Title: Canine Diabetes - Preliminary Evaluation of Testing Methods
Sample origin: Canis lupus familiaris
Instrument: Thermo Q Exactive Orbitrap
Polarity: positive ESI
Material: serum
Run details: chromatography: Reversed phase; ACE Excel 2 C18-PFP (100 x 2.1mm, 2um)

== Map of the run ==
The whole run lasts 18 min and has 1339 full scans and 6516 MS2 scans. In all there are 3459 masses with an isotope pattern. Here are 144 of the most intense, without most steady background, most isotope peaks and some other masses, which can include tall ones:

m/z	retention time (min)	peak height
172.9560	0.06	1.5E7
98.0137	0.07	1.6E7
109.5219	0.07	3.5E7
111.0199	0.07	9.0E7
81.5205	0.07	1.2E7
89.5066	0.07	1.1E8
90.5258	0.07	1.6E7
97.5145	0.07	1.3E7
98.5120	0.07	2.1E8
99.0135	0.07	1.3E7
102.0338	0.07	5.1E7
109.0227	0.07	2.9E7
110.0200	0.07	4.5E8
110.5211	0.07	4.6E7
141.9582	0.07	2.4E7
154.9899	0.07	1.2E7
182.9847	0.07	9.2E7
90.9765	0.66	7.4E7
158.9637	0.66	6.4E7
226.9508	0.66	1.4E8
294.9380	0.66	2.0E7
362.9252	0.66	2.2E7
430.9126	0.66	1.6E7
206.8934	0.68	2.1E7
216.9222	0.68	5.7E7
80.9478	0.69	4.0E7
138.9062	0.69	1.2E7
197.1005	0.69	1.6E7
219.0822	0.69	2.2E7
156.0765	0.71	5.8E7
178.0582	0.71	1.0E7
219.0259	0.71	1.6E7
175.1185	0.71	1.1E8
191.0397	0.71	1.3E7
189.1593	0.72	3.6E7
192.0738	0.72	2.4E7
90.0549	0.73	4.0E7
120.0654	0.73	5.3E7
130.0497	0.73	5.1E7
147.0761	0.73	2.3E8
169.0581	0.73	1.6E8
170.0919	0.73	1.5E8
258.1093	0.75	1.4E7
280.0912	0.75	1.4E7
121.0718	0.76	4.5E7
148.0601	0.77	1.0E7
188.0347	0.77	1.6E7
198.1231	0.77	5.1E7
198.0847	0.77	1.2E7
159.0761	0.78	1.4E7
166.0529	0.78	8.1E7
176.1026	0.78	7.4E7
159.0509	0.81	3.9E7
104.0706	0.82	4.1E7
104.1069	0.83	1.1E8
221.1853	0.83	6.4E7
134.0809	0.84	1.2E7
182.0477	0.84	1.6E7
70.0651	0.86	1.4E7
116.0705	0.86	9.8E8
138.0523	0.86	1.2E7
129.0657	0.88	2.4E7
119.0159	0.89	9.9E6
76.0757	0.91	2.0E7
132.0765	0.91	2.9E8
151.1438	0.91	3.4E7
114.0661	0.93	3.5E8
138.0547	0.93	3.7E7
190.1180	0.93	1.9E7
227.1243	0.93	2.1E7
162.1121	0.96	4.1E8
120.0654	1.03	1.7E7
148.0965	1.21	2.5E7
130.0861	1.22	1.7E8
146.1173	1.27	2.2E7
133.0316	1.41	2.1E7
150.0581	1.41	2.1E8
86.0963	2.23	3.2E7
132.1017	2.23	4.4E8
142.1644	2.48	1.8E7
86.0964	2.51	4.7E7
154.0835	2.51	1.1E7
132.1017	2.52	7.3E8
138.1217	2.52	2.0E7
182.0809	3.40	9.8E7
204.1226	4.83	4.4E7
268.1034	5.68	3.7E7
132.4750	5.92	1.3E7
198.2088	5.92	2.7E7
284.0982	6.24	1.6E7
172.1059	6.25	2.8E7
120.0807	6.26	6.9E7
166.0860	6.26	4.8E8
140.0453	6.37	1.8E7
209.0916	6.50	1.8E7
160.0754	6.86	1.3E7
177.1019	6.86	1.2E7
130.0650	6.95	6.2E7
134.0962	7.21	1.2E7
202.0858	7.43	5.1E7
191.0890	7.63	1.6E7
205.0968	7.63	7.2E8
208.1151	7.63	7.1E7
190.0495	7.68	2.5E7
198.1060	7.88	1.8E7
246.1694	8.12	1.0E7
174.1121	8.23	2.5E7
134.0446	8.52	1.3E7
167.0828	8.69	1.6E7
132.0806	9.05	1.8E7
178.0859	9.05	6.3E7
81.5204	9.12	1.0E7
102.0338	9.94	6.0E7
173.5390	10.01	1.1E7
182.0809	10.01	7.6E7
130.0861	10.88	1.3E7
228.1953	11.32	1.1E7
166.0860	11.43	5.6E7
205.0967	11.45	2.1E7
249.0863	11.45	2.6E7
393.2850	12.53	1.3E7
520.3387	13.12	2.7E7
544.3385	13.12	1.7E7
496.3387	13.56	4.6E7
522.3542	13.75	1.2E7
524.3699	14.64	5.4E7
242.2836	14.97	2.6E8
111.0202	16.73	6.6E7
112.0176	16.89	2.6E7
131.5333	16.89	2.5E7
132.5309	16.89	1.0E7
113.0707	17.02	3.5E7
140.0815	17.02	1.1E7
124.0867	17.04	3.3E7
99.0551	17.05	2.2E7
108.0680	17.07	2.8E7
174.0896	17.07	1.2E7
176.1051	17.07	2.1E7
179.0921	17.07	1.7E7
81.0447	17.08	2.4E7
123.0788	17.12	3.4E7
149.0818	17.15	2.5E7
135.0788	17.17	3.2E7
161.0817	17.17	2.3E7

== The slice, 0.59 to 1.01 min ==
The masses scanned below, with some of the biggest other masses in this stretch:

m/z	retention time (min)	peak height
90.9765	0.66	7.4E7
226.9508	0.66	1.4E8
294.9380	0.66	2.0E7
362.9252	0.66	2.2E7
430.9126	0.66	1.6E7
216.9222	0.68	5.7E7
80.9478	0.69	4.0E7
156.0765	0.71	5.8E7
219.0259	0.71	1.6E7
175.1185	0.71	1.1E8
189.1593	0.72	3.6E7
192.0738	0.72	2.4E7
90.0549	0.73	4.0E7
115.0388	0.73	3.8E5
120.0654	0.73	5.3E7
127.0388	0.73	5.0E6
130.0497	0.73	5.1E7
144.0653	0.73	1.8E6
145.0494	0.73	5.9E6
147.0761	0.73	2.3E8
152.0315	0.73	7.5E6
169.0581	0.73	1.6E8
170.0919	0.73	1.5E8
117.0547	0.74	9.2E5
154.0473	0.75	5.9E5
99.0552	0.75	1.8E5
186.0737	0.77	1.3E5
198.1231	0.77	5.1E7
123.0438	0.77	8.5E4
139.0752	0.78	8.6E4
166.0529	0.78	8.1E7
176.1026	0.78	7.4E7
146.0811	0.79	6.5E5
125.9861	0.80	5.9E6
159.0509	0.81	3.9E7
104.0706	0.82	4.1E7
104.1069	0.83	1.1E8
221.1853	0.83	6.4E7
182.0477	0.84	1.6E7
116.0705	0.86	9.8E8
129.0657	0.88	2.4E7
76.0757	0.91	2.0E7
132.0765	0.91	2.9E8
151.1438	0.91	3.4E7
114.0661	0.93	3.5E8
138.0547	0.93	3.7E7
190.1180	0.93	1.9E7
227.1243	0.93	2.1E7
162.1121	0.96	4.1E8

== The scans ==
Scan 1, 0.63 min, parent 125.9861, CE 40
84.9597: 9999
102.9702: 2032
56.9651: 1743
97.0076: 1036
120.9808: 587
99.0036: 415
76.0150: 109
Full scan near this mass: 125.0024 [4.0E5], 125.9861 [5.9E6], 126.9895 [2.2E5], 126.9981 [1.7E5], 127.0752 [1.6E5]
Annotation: Reads as inorganic or metal-containing ion. (p = 0.80)

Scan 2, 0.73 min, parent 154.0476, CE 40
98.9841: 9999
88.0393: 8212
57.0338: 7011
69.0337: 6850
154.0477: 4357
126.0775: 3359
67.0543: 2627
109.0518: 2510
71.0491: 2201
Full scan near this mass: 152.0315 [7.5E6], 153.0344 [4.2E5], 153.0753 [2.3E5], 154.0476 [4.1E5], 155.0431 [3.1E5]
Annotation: No annotation.

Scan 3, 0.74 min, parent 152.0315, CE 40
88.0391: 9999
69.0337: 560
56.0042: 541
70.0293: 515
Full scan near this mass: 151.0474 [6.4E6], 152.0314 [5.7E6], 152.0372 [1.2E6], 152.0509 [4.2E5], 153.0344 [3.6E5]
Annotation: Ion formula C5H7NNaO3+; adduct and structure open. Another ion of the same compound would help confirm this. (p = 0.98).
Fragment ions:
88.0391 = C3H6NO2+ (C2HNaO lost)
70.0293 = C3H4NO+ (C2H3NaO2 lost)
69.0337 = C4H5O+ (CH2NNaO2 lost)

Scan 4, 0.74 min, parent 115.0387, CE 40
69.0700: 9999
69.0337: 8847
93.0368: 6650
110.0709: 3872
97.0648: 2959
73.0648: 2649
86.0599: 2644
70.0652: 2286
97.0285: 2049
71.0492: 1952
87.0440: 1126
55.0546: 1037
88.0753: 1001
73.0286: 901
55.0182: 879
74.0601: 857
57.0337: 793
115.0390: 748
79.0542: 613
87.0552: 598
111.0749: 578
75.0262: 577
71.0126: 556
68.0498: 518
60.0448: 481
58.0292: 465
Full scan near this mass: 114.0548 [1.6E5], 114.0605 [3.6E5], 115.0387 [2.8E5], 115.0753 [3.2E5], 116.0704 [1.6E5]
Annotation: Neutral losses: CH2O2 to 69.0337. The spectrum may be mixed.

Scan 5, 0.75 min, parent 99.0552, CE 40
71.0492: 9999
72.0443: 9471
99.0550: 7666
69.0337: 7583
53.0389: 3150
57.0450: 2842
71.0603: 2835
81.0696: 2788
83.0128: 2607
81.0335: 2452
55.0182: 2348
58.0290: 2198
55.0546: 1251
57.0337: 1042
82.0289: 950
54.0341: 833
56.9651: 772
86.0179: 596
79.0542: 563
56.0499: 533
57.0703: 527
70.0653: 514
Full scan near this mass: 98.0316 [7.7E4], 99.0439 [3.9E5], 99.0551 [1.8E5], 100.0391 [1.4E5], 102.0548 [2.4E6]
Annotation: Ion C4H7N2O+, likely [M+H]+ of C4H6N2O; structure open. The spectrum may be mixed.

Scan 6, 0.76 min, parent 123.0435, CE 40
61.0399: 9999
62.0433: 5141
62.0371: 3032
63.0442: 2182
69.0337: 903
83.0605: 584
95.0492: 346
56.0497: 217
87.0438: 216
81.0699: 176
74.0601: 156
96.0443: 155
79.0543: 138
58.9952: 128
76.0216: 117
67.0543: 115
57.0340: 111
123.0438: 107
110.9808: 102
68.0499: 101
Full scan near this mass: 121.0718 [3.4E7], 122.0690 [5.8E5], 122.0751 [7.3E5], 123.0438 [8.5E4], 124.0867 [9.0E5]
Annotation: Ion formula probably C7H7O2+. The call may need more than this one scan. Some main peaks are unassigned, so the spectrum may be mixed. The spectrum may be mixed.

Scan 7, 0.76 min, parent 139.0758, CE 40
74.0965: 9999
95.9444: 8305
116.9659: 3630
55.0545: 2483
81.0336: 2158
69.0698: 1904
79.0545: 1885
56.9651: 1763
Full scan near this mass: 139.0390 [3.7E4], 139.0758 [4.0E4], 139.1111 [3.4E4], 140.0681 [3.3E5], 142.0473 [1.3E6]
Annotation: Not annotated. The spectrum may be mixed.

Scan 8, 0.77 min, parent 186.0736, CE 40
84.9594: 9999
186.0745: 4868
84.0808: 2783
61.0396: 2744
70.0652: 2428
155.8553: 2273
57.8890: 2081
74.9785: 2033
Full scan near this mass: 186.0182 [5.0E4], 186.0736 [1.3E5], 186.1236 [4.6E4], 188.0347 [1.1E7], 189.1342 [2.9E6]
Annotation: Ion formula C6H13NNaO4+; adduct and structure open. Another ion of the same compound would help confirm this. Some main peaks are unassigned, so the spectrum may be mixed.

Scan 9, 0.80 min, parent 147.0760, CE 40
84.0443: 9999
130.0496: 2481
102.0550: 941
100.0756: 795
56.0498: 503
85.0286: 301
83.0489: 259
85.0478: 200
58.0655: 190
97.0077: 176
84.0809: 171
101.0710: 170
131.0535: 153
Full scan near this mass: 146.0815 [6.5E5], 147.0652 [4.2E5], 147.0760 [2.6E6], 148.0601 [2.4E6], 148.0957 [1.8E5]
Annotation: Level 2: Glutamine | C5H10N2O3 | [M+H]+ | N=C(O)CCC(N)C(=O)O.
Fragment ions:
130.0496 = C5H8NO3+ (NH3 lost)
102.0550 = C4H8NO2+ (CH3NO lost)
101.0710 = C4H9N2O+ (CH2O2 lost)
85.0286 = C4H5O2+ (CH6N2O lost)
84.0443 = C4H6NO+ (CH5NO2 lost)
56.0498 = C3H6N+ (C2H5NO3 lost)

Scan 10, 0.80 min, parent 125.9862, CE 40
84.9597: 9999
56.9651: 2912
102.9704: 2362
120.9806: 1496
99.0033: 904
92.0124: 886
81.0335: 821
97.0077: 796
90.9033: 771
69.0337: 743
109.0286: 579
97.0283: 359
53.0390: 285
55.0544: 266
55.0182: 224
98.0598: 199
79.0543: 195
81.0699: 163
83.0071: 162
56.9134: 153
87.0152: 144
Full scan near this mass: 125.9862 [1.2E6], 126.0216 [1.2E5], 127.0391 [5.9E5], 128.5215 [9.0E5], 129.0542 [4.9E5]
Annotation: Reads as inorganic or metal-containing ion. (p = 0.80)

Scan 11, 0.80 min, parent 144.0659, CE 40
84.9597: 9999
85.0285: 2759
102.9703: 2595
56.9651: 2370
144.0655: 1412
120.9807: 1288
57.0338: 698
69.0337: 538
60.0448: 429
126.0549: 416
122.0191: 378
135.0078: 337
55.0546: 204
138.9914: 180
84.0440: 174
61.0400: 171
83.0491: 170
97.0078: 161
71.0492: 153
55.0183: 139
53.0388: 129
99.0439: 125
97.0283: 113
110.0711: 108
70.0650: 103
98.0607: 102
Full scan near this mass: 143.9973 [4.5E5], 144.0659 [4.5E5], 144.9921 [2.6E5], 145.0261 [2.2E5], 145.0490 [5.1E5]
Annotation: Ion formula C6H10NO3+; adduct and structure open. Another ion of the same compound would help confirm this. Some main peaks are unassigned, so the spectrum may be mixed. The spectrum may be mixed.

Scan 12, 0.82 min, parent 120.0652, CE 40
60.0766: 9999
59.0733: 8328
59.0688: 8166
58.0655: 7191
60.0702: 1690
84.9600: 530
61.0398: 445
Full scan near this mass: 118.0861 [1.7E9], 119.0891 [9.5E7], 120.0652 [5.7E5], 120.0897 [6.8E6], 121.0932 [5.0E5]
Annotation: Ion formula probably C4H10NO3+. The spectrum may be mixed.

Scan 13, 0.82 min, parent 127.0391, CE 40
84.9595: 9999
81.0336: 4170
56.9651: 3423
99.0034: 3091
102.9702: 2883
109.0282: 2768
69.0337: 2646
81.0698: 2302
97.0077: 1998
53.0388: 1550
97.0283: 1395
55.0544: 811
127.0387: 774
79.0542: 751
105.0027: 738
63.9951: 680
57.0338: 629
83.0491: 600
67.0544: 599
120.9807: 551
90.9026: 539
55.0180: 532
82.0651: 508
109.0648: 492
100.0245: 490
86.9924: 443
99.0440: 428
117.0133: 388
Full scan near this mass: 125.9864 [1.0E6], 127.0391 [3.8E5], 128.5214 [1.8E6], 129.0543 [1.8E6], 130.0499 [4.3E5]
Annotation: Ion formula probably C6H7O3+. Another ion of the same compound would help confirm this. Some main peaks are unassigned, so the spectrum may be mixed.

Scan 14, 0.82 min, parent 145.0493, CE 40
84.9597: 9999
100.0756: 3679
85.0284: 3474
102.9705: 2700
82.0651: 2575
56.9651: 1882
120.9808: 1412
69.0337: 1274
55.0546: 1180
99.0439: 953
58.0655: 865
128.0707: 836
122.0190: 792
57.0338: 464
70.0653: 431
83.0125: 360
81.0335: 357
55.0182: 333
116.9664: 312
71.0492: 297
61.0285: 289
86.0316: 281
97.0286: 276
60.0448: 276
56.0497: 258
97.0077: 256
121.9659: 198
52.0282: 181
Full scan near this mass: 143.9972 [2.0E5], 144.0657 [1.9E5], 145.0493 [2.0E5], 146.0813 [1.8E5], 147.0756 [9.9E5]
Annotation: Ion formula probably C6H9O4+. Some main peaks are unassigned, so the spectrum may be mixed.

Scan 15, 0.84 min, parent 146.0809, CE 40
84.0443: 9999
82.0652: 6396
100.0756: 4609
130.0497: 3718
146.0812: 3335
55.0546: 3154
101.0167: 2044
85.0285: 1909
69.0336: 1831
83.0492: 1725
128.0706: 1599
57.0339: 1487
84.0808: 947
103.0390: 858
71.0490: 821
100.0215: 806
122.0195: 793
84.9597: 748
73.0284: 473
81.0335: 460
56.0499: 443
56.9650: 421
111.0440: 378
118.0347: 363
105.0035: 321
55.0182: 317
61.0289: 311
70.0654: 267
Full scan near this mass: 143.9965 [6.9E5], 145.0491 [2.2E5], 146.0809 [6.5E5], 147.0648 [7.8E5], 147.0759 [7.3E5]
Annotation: Ion formula C6H12NO3+; adduct and structure open. (p = 0.99).
Fragment ions:
146.0812 = C6H12NO3+ (precursor)
130.0497 = C5H8NO3+ (CH4 lost)
128.0706 = C6H10NO2+ (H2O lost)
103.0390 = C4H7O3+ (C2H5N lost)
100.0756 = C5H10NO+ (CH2O2 lost)
85.0285 = C4H5O2+ (C2H7NO lost)
84.0808 = C5H10N+ (CH2O3 lost)
84.0443 = C4H6NO+ (C2H6O2 lost)
83.0492 = C5H7O+ (CH5NO2 lost)
82.0652 = C5H8N+ (CH2O2 + H2O lost)
81.0335 = C5H5O+
73.0284 = C3H5O2+ (C3H7NO lost)
71.0490 = C4H7O+ (C2H5NO2 lost)
69.0336 = C4H5O+ (C2H7NO2 lost)
57.0339 = C3H5O+ (C3H7NO2 lost)
56.0499 = C3H6N+ (C3H6O3 lost)
55.0546 = C4H7+ (C2H5NO3 lost)

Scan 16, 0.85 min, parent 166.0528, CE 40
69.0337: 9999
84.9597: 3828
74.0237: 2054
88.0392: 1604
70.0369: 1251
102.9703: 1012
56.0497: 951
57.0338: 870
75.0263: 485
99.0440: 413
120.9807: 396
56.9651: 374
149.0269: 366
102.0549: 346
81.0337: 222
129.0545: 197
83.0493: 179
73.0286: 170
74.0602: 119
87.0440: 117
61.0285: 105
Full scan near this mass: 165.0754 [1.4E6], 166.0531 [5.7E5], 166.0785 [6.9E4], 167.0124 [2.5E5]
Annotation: [M+H]+ of C5H11NO3S; best candidate, uncertain: Methionine sulfoxide, C[S+]([O-])CCC(N)C(=O)O. (p = 0.57).
Fragment ions:
99.0440 = C5H7O2+
88.0392 = C3H6NO2+ (C2H6OS lost)
74.0237 = C2H4NO2+ (C3H8OS lost)
69.0337 = C4H5O+
57.0338 = C3H5O+
56.0497 = C3H6N+
Possible structures for C5H11NO3S [M+H]+ (probability):
Methionine sulfoxide, C[S+]([O-])CCC(N)C(=O)O (57%)
something else (43%)

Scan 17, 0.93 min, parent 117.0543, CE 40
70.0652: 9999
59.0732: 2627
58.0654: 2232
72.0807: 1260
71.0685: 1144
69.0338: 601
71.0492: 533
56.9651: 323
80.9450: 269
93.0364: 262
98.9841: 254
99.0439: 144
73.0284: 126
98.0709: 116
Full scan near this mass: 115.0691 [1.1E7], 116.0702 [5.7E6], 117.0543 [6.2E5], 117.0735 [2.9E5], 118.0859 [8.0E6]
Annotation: No annotation. The spectrum may be mixed.

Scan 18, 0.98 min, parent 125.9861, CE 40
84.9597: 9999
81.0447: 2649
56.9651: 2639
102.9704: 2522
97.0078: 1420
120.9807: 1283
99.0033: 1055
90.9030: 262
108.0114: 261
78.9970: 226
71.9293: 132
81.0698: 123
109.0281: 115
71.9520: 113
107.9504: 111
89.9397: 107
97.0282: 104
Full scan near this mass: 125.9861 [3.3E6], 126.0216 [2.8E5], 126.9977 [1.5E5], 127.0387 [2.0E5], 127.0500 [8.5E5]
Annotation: Reads as inorganic or metal-containing ion. (p = 0.80)

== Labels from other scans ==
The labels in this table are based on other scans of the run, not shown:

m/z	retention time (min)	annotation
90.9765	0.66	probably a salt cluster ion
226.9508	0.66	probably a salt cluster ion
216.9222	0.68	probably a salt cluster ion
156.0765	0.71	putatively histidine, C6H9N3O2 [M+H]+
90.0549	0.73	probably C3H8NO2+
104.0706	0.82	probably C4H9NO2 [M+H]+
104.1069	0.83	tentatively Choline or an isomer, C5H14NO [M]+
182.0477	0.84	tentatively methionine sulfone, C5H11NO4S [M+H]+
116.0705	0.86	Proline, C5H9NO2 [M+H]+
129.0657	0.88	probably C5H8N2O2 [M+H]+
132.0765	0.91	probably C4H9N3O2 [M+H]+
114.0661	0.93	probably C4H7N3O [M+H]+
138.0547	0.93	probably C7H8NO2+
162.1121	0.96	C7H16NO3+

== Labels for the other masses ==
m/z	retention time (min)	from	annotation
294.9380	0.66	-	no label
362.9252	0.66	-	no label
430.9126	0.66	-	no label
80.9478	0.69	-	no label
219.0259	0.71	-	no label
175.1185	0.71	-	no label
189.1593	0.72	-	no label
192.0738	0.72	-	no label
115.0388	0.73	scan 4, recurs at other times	no label (perhaps background, or a peak's tail)
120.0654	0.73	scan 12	tentatively C4H10NO3+ (the spectrum may be mixed)
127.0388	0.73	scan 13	tentatively C6H7O3+ (the spectrum may be mixed)
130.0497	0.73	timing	probably [M+H-NH3]+ of the molecule that gives 147.0761 (putatively Glutamine)
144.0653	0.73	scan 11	probably C6H10NO3+ (the spectrum may be mixed)
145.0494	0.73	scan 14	tentatively C6H9O4+ (the spectrum may be mixed)
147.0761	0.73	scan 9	putatively Glutamine, C5H10N2O3 [M+H]+
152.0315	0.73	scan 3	probably C5H7NNaO3+
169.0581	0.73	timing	probably [M+Na]+ of the molecule that gives 147.0761 (putatively Glutamine)
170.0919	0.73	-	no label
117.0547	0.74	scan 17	no label
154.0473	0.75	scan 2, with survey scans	probably an isotope peak of 151.0474
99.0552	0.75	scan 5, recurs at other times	probably C4H6N2O [M+H]+ (the spectrum may be mixed) (perhaps background, or a peak's tail)
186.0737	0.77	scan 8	probably C6H13NNaO4+ (the spectrum may be mixed)
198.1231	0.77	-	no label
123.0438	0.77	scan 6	tentatively C7H7O2+ (the spectrum may be mixed)
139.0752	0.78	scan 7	no label
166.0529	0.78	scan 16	tentatively Methionine sulfoxide, C5H11NO3S [M+H]+
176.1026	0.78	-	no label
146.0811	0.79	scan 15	C6H12NO3+
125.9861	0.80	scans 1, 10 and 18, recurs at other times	probably an inorganic or metal-containing ion (perhaps background, or a peak's tail)
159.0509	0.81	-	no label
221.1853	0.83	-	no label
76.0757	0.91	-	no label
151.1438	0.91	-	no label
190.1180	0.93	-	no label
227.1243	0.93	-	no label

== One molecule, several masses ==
- At 0.73 min, 3 masses probably come from one molecule, putatively Glutamine (C5H10N2O3): 147.0761 [M+H]+, 169.0581 [M+Na]+ and 130.0497 [M+H-NH3]+.